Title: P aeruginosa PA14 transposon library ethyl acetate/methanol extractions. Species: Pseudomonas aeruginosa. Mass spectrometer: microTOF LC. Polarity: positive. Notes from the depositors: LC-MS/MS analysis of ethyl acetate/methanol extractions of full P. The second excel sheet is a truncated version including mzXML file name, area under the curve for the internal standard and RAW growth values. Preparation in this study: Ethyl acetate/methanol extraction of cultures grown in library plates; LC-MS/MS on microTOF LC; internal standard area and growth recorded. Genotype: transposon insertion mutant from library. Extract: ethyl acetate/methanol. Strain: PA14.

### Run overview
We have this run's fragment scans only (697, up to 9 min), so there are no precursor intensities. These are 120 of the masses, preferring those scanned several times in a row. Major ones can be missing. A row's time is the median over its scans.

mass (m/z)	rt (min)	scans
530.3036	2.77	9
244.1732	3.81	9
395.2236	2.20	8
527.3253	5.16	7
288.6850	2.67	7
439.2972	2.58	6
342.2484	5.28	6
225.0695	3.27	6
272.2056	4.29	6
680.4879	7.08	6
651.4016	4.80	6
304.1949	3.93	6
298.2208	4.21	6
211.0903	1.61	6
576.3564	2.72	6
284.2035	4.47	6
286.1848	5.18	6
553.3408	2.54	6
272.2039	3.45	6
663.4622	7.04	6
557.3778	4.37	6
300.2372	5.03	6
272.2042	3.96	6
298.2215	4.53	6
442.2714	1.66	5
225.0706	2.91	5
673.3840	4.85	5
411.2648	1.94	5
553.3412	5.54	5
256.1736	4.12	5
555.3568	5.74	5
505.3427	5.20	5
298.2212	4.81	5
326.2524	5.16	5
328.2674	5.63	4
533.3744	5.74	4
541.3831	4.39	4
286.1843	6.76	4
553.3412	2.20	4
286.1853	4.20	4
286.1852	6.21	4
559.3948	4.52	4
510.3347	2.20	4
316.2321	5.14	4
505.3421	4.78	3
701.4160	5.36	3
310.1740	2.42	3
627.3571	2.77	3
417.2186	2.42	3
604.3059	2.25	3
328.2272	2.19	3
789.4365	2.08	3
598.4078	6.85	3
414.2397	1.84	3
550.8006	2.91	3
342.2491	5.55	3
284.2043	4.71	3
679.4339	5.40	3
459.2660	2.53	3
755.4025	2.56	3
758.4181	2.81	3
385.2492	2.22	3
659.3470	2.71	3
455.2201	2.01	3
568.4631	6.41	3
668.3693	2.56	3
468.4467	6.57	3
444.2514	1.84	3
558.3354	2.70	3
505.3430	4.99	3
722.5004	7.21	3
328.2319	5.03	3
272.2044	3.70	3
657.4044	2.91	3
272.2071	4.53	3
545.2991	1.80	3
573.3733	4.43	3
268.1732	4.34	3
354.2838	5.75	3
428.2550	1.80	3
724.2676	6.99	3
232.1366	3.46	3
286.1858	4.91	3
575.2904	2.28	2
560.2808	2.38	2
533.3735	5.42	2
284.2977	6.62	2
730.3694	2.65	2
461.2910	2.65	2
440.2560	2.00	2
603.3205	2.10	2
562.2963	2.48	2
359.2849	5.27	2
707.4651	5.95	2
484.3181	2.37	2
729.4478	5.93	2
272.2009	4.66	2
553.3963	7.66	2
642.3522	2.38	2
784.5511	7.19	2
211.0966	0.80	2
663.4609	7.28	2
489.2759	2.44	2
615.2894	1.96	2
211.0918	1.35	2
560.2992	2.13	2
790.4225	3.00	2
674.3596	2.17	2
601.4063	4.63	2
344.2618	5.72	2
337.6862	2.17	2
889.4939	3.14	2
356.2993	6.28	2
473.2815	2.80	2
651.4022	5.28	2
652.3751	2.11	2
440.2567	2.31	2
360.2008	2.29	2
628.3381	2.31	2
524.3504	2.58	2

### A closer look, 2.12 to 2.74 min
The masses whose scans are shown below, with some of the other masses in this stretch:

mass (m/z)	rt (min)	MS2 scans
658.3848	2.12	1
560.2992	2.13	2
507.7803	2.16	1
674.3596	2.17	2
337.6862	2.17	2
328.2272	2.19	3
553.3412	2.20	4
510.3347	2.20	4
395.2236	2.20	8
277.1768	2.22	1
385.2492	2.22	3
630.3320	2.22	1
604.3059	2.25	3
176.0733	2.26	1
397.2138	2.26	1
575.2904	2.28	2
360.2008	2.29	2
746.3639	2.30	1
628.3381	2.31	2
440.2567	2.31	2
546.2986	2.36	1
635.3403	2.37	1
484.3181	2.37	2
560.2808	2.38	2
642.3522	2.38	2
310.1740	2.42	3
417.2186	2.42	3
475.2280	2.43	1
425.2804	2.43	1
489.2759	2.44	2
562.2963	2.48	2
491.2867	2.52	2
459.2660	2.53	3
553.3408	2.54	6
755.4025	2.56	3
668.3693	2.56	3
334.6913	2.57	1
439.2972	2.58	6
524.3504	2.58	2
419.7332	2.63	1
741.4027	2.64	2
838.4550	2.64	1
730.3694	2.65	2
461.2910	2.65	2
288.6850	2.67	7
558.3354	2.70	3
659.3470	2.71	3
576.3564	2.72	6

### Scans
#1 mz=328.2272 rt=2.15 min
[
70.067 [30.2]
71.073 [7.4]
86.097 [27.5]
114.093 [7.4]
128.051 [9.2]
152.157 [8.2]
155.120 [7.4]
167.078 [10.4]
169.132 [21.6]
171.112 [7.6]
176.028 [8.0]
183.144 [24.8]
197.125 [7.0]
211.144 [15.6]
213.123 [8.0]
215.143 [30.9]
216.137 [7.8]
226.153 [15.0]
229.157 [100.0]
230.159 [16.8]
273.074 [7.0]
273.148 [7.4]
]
Likely formula C16H29N3O4 ([M+H]+, ion C16H30N3O4+). This scan alone may not settle the call.
Peak assignments:
- 70.067 C4H8N+
- 86.097 C5H12N+
- 169.132 C9H17N2O+
- 171.112 C8H15N2O2+
- 211.144 C11H19N2O2+
- 213.123 C10H17N2O3+
- 215.143 C15H19O+
- 216.137 C14H18NO+
- 226.153 C11H20N3O2+
Structure candidates for C16H29N3O4 [M+H]+, most likely first:
- Ile-Pro-Val, CCC(C)C(N)C(=O)N1CCCC1C(=O)NC(C(=O)O)C(C)C, p=12%
- Leu-Pro-Val, CC(C)CC(N)C(=O)N1CCCC1C(=O)NC(C(=O)O)C(C)C, p=5%
- Diprotin B, CC(C)CC(NC(=O)C1CCCN1C(=O)C(N)C(C)C)C(=O)O, p=3%
- something else, p=80%

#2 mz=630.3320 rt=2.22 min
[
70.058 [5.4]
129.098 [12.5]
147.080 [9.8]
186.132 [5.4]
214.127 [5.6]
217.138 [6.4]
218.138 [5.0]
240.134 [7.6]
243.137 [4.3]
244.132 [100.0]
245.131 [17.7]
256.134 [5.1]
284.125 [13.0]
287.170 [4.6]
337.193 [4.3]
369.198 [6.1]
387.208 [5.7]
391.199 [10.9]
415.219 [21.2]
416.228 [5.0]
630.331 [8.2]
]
Likely formula C30H43N7O8 ([M+H]+, ion C30H44N7O8+). Class: Polypeptides. This scan alone may not settle the call.
Peak assignments:
- 147.080 C10H11O+
- 217.138 C7H17N6O2+
- 240.134 C11H18N3O3+
- 387.208 C25H27N2O2+
- 630.331 precursor
Structure candidates for C30H43N7O8 [M+H]+, most likely first:
- NCCCCC(NC(=O)C1CCC(=O)N1)C(=O)NC(Cc1ccccc1)C(=O)N1CCCC1C(=O)NC(CCC(N)=O)C(=O)O (in silico), p=18%
- something else, p=82%

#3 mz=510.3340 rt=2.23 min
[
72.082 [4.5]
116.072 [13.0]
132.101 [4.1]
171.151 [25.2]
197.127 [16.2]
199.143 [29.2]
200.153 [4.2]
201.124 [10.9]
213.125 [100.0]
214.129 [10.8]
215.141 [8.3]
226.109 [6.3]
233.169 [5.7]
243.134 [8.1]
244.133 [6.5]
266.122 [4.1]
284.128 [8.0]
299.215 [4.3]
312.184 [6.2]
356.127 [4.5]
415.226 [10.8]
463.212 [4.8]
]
[M+H]+ of C25H43N5O6; a weak lead is CC(C)C(N)C(=O)NC(C(=O)NC(C(=O)N1CCCC1C(=O)N1CCCC1C(=O)O)C(C)C)C(C)C or something close to it. Class: Polypeptides.
Peak assignments:
- 72.082 C4H10N+
- 116.072 C5H10NO2+
- 132.101 C6H14NO2+
- 171.151 C9H19N2O+
- 199.143 C10H19N2O2+
- 201.124 C9H17N2O3+
- 213.125 C10H17N2O3+
- 243.134 C11H19N2O4+
- 244.133 C15H18NO2+
- 312.184 C16H26NO5+

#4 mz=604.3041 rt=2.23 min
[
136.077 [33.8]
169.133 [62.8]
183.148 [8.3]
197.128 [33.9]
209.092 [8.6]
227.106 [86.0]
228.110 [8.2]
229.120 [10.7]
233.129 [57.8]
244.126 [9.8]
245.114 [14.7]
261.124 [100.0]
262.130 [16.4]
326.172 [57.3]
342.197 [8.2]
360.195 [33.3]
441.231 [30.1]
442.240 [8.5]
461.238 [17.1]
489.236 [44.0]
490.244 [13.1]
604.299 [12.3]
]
Best ion formula, uncertain: C29H42N5O9+. This scan alone may not settle the call.
Peak assignments:
- 136.077 C8H10NO+
- 169.133 C9H17N2O+
- 183.148 C10H19N2O+
- 197.128 C10H17N2O2+
- 209.092 C10H13N2O3+
- 227.106 C15H15O2+
- 233.129 C13H17N2O2+
- 244.126 C5H18N5O6+
- 245.114 C10H17N2O5+
- 342.197 C11H28N5O7+
- 489.236 C24H33N4O7+
- 604.299 precursor
Structure candidates for C29H41N5O9 [M+H]+, most likely first:
- beta-casochemotide-1, CC(C)C(NC(=O)C1CCCN1C(=O)C(N)Cc1ccc(O)cc1)C(=O)NC(CCC(=O)O)C(=O)N1CCCC1C(=O)O, p=24%
- something else, p=76%

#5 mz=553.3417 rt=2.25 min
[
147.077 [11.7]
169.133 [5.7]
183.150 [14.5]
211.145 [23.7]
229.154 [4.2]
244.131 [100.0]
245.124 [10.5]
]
[M+H]+ of C26H44N6O7; a weak lead is CC(C)CC(N)C(=O)N1CCCC1C(=O)NC(C(=O)N1CCCC1C(=O)NC(CCC(N)=O)C(=O)O)C(C)C or something close to it.
Peak assignments:
- 147.077 C5H11N2O3+
- 169.133 C9H17N2O+
- 183.150 C10H19N2O+
- 211.145 C11H19N2O2+
- 229.154 C11H21N2O3+
- 245.124 C9H17N4O4+

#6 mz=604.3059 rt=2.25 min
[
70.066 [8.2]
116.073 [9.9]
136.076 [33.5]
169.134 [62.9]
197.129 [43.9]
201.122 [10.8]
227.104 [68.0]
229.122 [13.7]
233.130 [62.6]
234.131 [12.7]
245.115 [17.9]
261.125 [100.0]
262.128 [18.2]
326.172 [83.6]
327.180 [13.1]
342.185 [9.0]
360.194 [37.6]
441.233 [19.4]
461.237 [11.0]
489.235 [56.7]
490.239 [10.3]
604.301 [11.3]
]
Best ion formula, uncertain: C29H42N5O9+. This scan alone may not settle the call.
Peak assignments:
- 70.066 C4H8N+
- 136.076 C8H10NO+
- 169.134 C9H17N2O+
- 197.129 C10H17N2O2+
- 229.122 C15H17O2+
- 342.185 C12H28N3O8+
- 461.237 C23H33N4O6+
- 489.235 C24H33N4O7+
- 604.301 precursor
Structure candidates for C29H41N5O9 [M+H]+, most likely first:
- beta-casochemotide-1, CC(C)C(NC(=O)C1CCCN1C(=O)C(N)Cc1ccc(O)cc1)C(=O)NC(CCC(=O)O)C(=O)N1CCCC1C(=O)O, p=15%
- CC(C)C(NC(=O)C(CCC(=O)O)NC(=O)C1CCCN1C(=O)C(N)Cc1ccc(O)cc1)C(=O)N1CCCC1C(=O)O (in silico), p=3%
- something else, p=82%

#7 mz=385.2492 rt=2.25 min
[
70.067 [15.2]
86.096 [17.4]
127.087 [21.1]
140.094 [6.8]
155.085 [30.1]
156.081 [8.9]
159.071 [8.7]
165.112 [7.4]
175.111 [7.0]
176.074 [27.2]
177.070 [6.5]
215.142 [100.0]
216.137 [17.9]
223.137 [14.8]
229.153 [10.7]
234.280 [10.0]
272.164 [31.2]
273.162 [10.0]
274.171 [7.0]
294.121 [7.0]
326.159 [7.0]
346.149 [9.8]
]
Likely formula C18H32N4O5 ([M+H]+, ion C18H33N4O5+). This scan alone may not settle the call.
Peak assignments:
- 70.067 C4H8N+
- 86.096 C5H12N+
- 127.087 C6H11N2O+
- 155.085 C12H11+
- 156.081 C11H10N+
- 175.111 C12H15O+
- 177.070 C14H9+
- 215.142 C15H19O+
- 229.153 C11H21N2O3+
- 272.164 C17H22NO2+
- 273.162 C16H21N2O2+
Structure candidates for C18H32N4O5 [M+H]+, most likely first:
- CC(C)CC(N)C(=O)NCC(=O)N1CCCC1C(=O)NC(C(=O)O)C(C)C (in silico), p=7%
- CCC(C)C(N)C(=O)NCC(=O)N1CCCC1C(=O)NC(C(=O)O)C(C)C (in silico), p=5%
- something else, p=88%

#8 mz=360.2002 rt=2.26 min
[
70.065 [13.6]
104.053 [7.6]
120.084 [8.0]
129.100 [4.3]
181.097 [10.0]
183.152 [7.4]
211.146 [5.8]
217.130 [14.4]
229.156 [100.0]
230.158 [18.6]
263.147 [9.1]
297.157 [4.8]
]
Best ion formula, uncertain: C16H30N3O4S+. This scan alone may not settle the call.
Peak assignments:
- 70.065 C4H8N+
- 104.053 C4H10NS+
- 120.084 C5H14NS+
- 181.097 C9H13N2O2+
- 211.146 C11H19N2O2+
- 229.156 C11H21N2O3+
Structure candidates for C16H29N3O4S [M+H]+, most likely first:
- Met-Pro-Ile, CCC(C)C(NC(=O)C1CCCN1C(=O)C(N)CCSC)C(=O)O, p=21%
- Met-Pro-Leu, CSCCC(N)C(=O)N1CCCC1C(=O)NC(CC(C)C)C(=O)O, p=5%
- CSCCC(N)C(=O)N1CCC(C(=O)NC(C(=O)O)C(C)C)CC1, p=3%
- something else, p=71%

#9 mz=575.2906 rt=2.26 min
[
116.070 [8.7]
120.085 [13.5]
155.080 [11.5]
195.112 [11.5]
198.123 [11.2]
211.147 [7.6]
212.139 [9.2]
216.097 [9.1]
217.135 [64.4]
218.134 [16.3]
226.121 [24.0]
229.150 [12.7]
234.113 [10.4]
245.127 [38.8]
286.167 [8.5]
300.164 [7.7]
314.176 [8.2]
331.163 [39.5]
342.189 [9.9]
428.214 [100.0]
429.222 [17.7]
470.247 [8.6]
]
[M+H]+ of C27H38N6O8; a weak lead is NC(=O)CCC(NC(=O)C1CCCN1C(=O)C1CCCN1C(=O)C(N)Cc1ccccc1)C(=O)NC(CO)C(=O)O or something close to it. This scan alone may not settle the call.
Peak assignments:
- 116.070 C5H10NO2+
- 155.080 C7H11N2O2+
- 195.112 C10H15N2O2+
- 198.123 C9H16N3O2+
- 212.139 C10H18N3O2+
- 216.097 C8H14N3O4+
- 217.135 C13H17N2O+
- 234.113 C13H16NO3+
- 245.127 C14H17N2O2+
- 314.176 C19H24NO3+
- 470.247 C22H36N3O8+

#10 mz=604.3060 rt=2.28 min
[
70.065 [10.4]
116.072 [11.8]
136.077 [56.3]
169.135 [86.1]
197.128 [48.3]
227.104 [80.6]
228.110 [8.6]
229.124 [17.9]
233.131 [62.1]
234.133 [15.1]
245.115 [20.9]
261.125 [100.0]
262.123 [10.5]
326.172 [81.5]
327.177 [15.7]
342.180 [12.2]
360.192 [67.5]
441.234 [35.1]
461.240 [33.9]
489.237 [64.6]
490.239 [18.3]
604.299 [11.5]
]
Likely formula C29H41N5O9 ([M+H]+, ion C29H42N5O9+). This scan alone may not settle the call.
Peak assignments:
- 70.065 C4H8N+
- 116.072 C5H10NO2+
- 136.077 C8H10NO+
- 169.135 C9H17N2O+
- 197.128 C10H17N2O2+
- 227.104 C10H15N2O4+
- 229.124 C15H17O2+
- 262.123 C18H16NO+
- 489.237 C24H33N4O7+
- 604.299 precursor
Structure candidates for C29H41N5O9 [M+H]+, most likely first:
- beta-casochemotide-1, CC(C)C(NC(=O)C1CCCN1C(=O)C(N)Cc1ccc(O)cc1)C(=O)NC(CCC(=O)O)C(=O)N1CCCC1C(=O)O, p=19%
- CC(C)C(NC(=O)C(CCC(=O)O)NC(=O)C1CCCN1C(=O)C(N)Cc1ccc(O)cc1)C(=O)N1CCCC1C(=O)O (in silico), p=4%
- something else, p=77%

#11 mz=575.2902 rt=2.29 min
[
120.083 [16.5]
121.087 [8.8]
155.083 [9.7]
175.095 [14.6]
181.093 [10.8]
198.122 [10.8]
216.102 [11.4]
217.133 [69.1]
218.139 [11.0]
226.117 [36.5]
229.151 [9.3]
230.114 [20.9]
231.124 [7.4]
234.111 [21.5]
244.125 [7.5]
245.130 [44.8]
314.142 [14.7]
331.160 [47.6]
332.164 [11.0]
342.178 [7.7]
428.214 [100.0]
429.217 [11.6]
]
Best ion formula, uncertain: C27H39N6O8+. This scan alone may not settle the call.
Peak assignments:
- 121.087 C5H13O3+
- 155.083 C7H11N2O2+
- 181.093 C4H13N4O4+
- 216.102 C13H14NO2+
- 217.133 C13H17N2O+
- 230.114 C9H16N3O4+
- 244.125 C5H18N5O6+
Structure candidates for C27H38N6O8 [M+H]+, most likely first:
- NC(=O)CCC(NC(=O)C1CCCN1C(=O)C1CCCN1C(=O)C(N)Cc1ccccc1)C(=O)NC(CO)C(=O)O, p=48%
- something else, p=52%

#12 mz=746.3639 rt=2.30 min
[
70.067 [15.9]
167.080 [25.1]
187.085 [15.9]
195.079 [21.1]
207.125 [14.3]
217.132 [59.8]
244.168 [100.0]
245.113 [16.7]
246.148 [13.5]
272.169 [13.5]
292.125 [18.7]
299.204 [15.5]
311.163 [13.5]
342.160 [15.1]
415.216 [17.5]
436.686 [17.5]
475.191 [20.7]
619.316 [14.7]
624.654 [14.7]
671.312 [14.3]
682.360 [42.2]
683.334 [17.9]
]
Best ion formula, uncertain: C35H52N7O9S+. This scan alone may not settle the call.
Peak assignments:
- 70.067 C4H8N+
- 167.080 C8H11N2O2+
- 671.312 C34H47N4O8S+
Structure candidates for C35H51N7O9S [M+H]+, most likely first:
- CS(=O)CCC(NC(=O)C1CCC(=O)N1)C(=O)N1CCCC1C(=O)NC(Cc1ccccc1)C(=O)N1CCCC1C(=O)NC(CCCCN)C(=O)O (in silico), p=12%
- something else, p=88%

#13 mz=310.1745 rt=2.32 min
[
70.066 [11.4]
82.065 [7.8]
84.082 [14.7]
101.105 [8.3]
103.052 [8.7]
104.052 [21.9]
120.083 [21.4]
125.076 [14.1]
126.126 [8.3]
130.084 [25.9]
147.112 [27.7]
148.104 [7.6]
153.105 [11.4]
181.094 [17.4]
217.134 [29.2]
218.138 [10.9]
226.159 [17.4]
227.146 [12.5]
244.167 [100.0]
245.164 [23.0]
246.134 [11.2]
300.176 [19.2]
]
Best ion formula, uncertain: C19H21FN3+. This scan alone may not settle the call. Much of the strong signal is not assigned to this ion.

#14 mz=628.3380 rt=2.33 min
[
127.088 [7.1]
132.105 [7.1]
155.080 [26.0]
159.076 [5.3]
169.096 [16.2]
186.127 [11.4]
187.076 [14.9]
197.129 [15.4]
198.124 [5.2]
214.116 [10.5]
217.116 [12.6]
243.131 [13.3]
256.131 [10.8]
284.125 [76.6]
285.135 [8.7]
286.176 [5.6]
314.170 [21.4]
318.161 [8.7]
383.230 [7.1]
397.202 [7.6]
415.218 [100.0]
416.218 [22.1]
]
Likely formula C27H45N7O10 ([M+H]+, ion C27H46N7O10+). This scan alone may not settle the call.
Peak assignments:
- 127.088 C6H11N2O+
- 159.076 C6H11N2O3+
- 169.096 C8H13N2O2+
- 186.127 C13H16N+
- 187.076 C12H11O2+
- 197.129 C10H17N2O2+
- 198.124 C9H16N3O2+

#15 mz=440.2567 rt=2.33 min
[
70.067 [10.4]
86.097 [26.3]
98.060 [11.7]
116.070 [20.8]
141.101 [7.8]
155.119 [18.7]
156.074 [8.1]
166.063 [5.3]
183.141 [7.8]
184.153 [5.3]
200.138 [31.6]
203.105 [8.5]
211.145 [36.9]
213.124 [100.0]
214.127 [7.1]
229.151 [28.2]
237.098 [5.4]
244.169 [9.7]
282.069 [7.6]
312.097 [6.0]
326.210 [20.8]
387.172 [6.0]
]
Best ion formula, uncertain: C25H34N3O4+. May be an in-source fragment.
Peak assignments:
- 70.067 C4H8N+
- 86.097 C5H12N+
- 98.060 C5H8NO+
- 116.070 C5H10NO2+
- 141.101 C7H13N2O+
- 155.119 C8H15N2O+
- 166.063 C12H8N+
- 200.138 C9H18N3O2+
- 211.145 C11H19N2O2+
- 213.124 C10H17N2O3+
- 244.169 C16H22NO+
- 312.097 C16H14N3O4+

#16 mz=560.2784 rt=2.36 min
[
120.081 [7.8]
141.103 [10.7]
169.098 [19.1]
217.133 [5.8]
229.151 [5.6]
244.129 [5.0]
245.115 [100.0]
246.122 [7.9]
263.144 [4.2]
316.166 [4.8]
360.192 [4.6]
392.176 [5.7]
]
[M+H]+ of C27H37N5O8; probably CC(N)C(=O)N1CCCC1C(=O)NC(Cc1ccccc1)C(=O)N1CCCC1C(=O)NC(CCC(=O)O)C(=O)O or a near isomer.
Peak assignments:
- 120.081 C8H10N+
- 141.103 C7H13N2O+
- 169.098 C8H13N2O2+
- 217.133 C13H17N2O+
- 244.129 C10H18N3O4+
- 263.144 C19H19O+
- 392.176 C14H26N5O8+

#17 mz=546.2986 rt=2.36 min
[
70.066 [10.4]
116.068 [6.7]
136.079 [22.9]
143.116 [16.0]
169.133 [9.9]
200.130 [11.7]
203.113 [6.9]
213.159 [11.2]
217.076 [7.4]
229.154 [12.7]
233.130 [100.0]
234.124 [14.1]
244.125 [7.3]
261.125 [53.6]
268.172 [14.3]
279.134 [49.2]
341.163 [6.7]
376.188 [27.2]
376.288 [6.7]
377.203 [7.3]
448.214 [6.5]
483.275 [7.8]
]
Likely formula C27H39N5O7 ([M+H]+, ion C27H40N5O7+). This scan alone may not settle the call.
Peak assignments:
- 70.066 C4H8N+
- 169.133 C9H17N2O+
- 203.113 C7H15N4O3+
- 213.159 C11H21N2O2+
- 229.154 C11H21N2O3+
- 234.124 C12H16N3O2+
- 244.125 C5H18N5O6+
- 268.172 C18H22NO+
- 279.134 C14H19N2O4+
- 448.214 C21H30N5O6+
Structure candidates for C27H39N5O7 [M+H]+, most likely first:
- CC(N)C(=O)NC(C(=O)N1CCCC1C(=O)NC(Cc1ccc(O)cc1)C(=O)N1CCCC1C(=O)O)C(C)C, p=23%
- something else, p=77%

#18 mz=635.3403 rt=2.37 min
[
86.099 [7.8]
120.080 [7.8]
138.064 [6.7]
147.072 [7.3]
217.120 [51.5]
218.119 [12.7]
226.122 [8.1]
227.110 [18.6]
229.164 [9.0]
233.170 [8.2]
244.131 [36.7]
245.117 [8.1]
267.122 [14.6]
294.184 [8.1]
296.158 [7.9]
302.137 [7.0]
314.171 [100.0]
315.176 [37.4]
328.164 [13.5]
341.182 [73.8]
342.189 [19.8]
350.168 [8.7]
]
Best ion formula, uncertain: C30H47N6O9+. This scan alone may not settle the call.
Peak assignments:
- 120.080 C8H10N+
- 218.119 C13H16NO2+
- 226.122 C15H16NO+
- 229.164 C10H21N4O2+
- 233.170 C8H21N6O2+
- 314.171 C14H24N3O5+

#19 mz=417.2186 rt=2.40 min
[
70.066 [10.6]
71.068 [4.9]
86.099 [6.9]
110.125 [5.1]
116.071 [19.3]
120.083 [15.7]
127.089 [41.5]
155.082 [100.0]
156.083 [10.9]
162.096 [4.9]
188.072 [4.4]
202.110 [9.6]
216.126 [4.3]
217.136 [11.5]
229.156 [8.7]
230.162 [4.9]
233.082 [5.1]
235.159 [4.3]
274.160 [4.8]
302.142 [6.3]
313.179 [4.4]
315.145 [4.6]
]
Best ion formula, uncertain: C21H29N4O5+. This scan alone may not settle the call.
Peak assignments:
- 70.066 C4H8N+
- 116.071 C5H10NO2+
- 155.082 C7H11N2O2+
- 188.072 C11H10NO2+
- 229.156 C11H21N2O3+
- 233.082 C13H13O4+
- 274.160 C20H20N+
- 315.145 C16H19N4O3+
Structure candidates for C21H28N4O5 [M+H]+, most likely first:
- NC(Cc1ccccc1)C(=O)N1CCCC1C(=O)NCC(=O)N1CCCC1C(=O)O, p=12%
- NCC(=O)N1CCCC1C(=O)NC(Cc1ccccc1)C(=O)N1CCCC1C(=O)O (in silico), p=3%
- O=C(CNC(=O)C1CCCN1)NC(Cc1ccccc1)C(=O)N1CCCC1C(=O)O (in silico), p=3%
- something else, p=82%

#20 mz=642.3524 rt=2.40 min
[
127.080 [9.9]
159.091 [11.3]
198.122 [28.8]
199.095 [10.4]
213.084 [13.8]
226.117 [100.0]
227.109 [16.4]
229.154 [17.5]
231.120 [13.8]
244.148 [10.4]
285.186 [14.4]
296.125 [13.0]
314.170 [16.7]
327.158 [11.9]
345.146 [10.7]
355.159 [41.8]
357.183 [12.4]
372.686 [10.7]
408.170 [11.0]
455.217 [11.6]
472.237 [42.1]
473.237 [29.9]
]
Likely formula C28H47N7O10 ([M+H]+, ion C28H48N7O10+). This scan alone may not settle the call.
Peak assignments:
- 159.091 C10H11N2+
- 198.122 C9H16N3O2+
- 213.084 C4H13N4O6+
- 229.154 C11H21N2O3+

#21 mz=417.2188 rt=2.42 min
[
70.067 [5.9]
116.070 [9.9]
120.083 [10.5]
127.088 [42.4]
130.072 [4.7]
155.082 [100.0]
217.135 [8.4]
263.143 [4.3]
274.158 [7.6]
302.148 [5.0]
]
Likely formula C21H28N4O5 ([M+H]+, ion C21H29N4O5+). This scan alone may not settle the call.
Peak assignments:
- 70.067 C4H8N+
- 116.070 C5H10NO2+
- 120.083 C8H10N+
- 127.088 C6H11N2O+
- 155.082 C7H11N2O2+
- 217.135 C13H17N2O+
- 263.143 C19H19O+
- 274.158 C20H20N+
- 302.148 C16H20N3O3+
Structure candidates for C21H28N4O5 [M+H]+, most likely first:
- NCC(=O)N1CCCC1C(=O)NC(Cc1ccccc1)C(=O)N1CCCC1C(=O)O (in silico), p=12%
- something else, p=88%

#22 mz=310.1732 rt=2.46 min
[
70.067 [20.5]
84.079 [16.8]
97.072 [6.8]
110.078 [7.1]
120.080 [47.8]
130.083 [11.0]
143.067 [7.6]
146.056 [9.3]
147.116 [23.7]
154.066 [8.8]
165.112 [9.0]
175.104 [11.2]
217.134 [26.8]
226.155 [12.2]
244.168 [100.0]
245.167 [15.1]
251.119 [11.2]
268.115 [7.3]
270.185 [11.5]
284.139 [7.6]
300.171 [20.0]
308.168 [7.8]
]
Best ion formula, uncertain: C19H21FN3+. This scan alone may not settle the call. Much of the strong signal is not assigned to this ion.

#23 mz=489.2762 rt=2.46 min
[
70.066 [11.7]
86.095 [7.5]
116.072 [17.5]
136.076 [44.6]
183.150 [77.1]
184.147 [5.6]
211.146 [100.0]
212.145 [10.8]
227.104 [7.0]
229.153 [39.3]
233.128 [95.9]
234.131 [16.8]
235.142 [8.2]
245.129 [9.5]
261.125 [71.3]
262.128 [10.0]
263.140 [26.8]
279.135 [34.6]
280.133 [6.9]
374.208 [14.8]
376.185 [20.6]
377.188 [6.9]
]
[M+H]+ of C25H36N4O6; a weak lead is CC(C)CC(N)C(=O)N1CCCC1C(=O)NC(Cc1ccc(O)cc1)C(=O)N1CCCC1C(=O)O or something close to it. Class: Polypeptides. This scan alone may not settle the call.
Peak assignments:
- 70.066 C4H8N+
- 86.095 C5H12N+
- 116.072 C5H10NO2+
- 136.076 C8H10NO+
- 183.150 C10H19N2O+
- 212.145 C15H18N+
- 229.153 C11H21N2O3+
- 233.128 C13H17N2O2+
- 245.129 C14H17N2O2+
- 280.133 C18H18NO2+
- 374.208 C20H28N3O4+
- 376.185 C19H26N3O5+
Structure candidates for C25H36N4O6 [M+H]+, most likely first:
- CC(C)CC(N)C(=O)N1CCCC1C(=O)NC(Cc1ccc(O)cc1)C(=O)N1CCCC1C(=O)O, p=30%
- CCC(C)C(N)C(=O)N1CCCC1C(=O)NC(Cc1ccc(O)cc1)C(=O)N1CCCC1C(=O)O (in silico), p=5%
- something else, p=65%

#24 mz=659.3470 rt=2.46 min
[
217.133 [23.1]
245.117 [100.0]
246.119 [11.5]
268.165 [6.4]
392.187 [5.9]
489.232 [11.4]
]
[M+H]+ of C32H46N6O9; probably CC(NC(=O)C(N)C(C)C)C(=O)N1CCCC1C(=O)NC(Cc1ccccc1)C(=O)N1CCCC1C(=O)NC(CCC(=O)O)C(=O)O or a near isomer. Class: Carboxylic acids and derivatives.
Peak assignments:
- 217.133 C13H17N2O+
- 268.165 C13H22N3O3+

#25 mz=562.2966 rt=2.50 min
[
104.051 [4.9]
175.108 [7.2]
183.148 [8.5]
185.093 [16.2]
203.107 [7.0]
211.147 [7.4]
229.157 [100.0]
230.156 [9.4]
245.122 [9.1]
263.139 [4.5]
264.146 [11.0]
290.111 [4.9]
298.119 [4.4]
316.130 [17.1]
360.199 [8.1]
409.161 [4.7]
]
Likely formula C24H43N5O8S ([M+H]+, ion C24H44N5O8S+). This scan alone may not settle the call.
Peak assignments:
- 104.051 C7H6N+
- 175.108 C7H15N2O3+
- 183.148 C10H19N2O+
- 185.093 C8H13N2O3+
- 203.107 C13H15O2+
- 211.147 C16H19+
- 263.139 C14H19N2O3+
- 409.161 C16H29N2O8S+

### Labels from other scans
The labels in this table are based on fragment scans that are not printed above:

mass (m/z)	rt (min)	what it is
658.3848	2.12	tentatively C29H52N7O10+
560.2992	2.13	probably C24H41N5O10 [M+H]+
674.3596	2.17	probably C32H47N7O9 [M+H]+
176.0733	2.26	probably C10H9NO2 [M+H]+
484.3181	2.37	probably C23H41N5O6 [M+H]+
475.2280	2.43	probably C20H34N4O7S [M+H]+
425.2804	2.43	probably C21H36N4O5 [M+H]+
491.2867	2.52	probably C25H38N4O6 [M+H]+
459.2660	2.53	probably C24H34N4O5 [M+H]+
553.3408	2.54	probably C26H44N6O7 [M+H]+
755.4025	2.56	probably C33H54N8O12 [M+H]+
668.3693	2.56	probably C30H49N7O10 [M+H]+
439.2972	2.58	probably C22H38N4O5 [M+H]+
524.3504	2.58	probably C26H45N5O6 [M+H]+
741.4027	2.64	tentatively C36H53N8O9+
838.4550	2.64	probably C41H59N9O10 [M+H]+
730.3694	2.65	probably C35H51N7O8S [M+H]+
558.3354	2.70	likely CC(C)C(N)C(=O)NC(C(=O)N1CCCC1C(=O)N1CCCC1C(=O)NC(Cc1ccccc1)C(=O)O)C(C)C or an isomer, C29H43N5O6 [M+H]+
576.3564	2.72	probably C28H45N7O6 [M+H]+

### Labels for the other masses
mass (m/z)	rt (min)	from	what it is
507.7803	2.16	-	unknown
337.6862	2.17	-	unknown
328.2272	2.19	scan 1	probably C16H29N3O4 [M+H]+
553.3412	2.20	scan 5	tentatively CC(C)CC(N)C(=O)N1CCCC1C(=O)NC(C(=O)N1CCCC1C(=O)NC(CCC(N)=O)C(=O)O)C(C)C or an isomer, C26H44N6O7 [M+H]+
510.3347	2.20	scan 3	tentatively CC(C)C(N)C(=O)NC(C(=O)NC(C(=O)N1CCCC1C(=O)N1CCCC1C(=O)O)C(C)C)C(C)C or an isomer, C25H43N5O6 [M+H]+
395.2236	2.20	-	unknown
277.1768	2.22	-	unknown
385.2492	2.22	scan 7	probably C18H32N4O5 [M+H]+
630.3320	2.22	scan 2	probably C30H43N7O8 [M+H]+
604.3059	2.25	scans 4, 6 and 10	probably C29H41N5O9 [M+H]+
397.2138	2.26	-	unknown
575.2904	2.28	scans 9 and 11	tentatively NC(=O)CCC(NC(=O)C1CCCN1C(=O)C1CCCN1C(=O)C(N)Cc1ccccc1)C(=O)NC(CO)C(=O)O or an isomer, C27H38N6O8 [M+H]+
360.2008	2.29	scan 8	tentatively C16H30N3O4S+
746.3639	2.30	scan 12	tentatively C35H52N7O9S+
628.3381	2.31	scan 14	probably C27H45N7O10 [M+H]+
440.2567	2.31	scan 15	tentatively C25H34N3O4+
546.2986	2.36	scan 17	probably C27H39N5O7 [M+H]+
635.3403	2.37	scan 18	tentatively C30H47N6O9+
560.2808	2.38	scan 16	likely CC(N)C(=O)N1CCCC1C(=O)NC(Cc1ccccc1)C(=O)N1CCCC1C(=O)NC(CCC(=O)O)C(=O)O or an isomer, C27H37N5O8 [M+H]+
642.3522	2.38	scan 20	probably C28H47N7O10 [M+H]+
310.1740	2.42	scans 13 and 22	tentatively C19H21FN3+ (the spectrum may be mixed)
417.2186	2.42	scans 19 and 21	probably C21H28N4O5 [M+H]+
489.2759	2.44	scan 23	tentatively CC(C)CC(N)C(=O)N1CCCC1C(=O)NC(Cc1ccc(O)cc1)C(=O)N1CCCC1C(=O)O or an isomer, C25H36N4O6 [M+H]+
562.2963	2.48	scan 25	probably C24H43N5O8S [M+H]+
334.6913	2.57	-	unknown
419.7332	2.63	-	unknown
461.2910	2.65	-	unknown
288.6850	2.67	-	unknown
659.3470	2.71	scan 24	likely CC(NC(=O)C(N)C(C)C)C(=O)N1CCCC1C(=O)NC(Cc1ccccc1)C(=O)N1CCCC1C(=O)NC(CCC(=O)O)C(=O)O or an isomer, C32H46N6O9 [M+H]+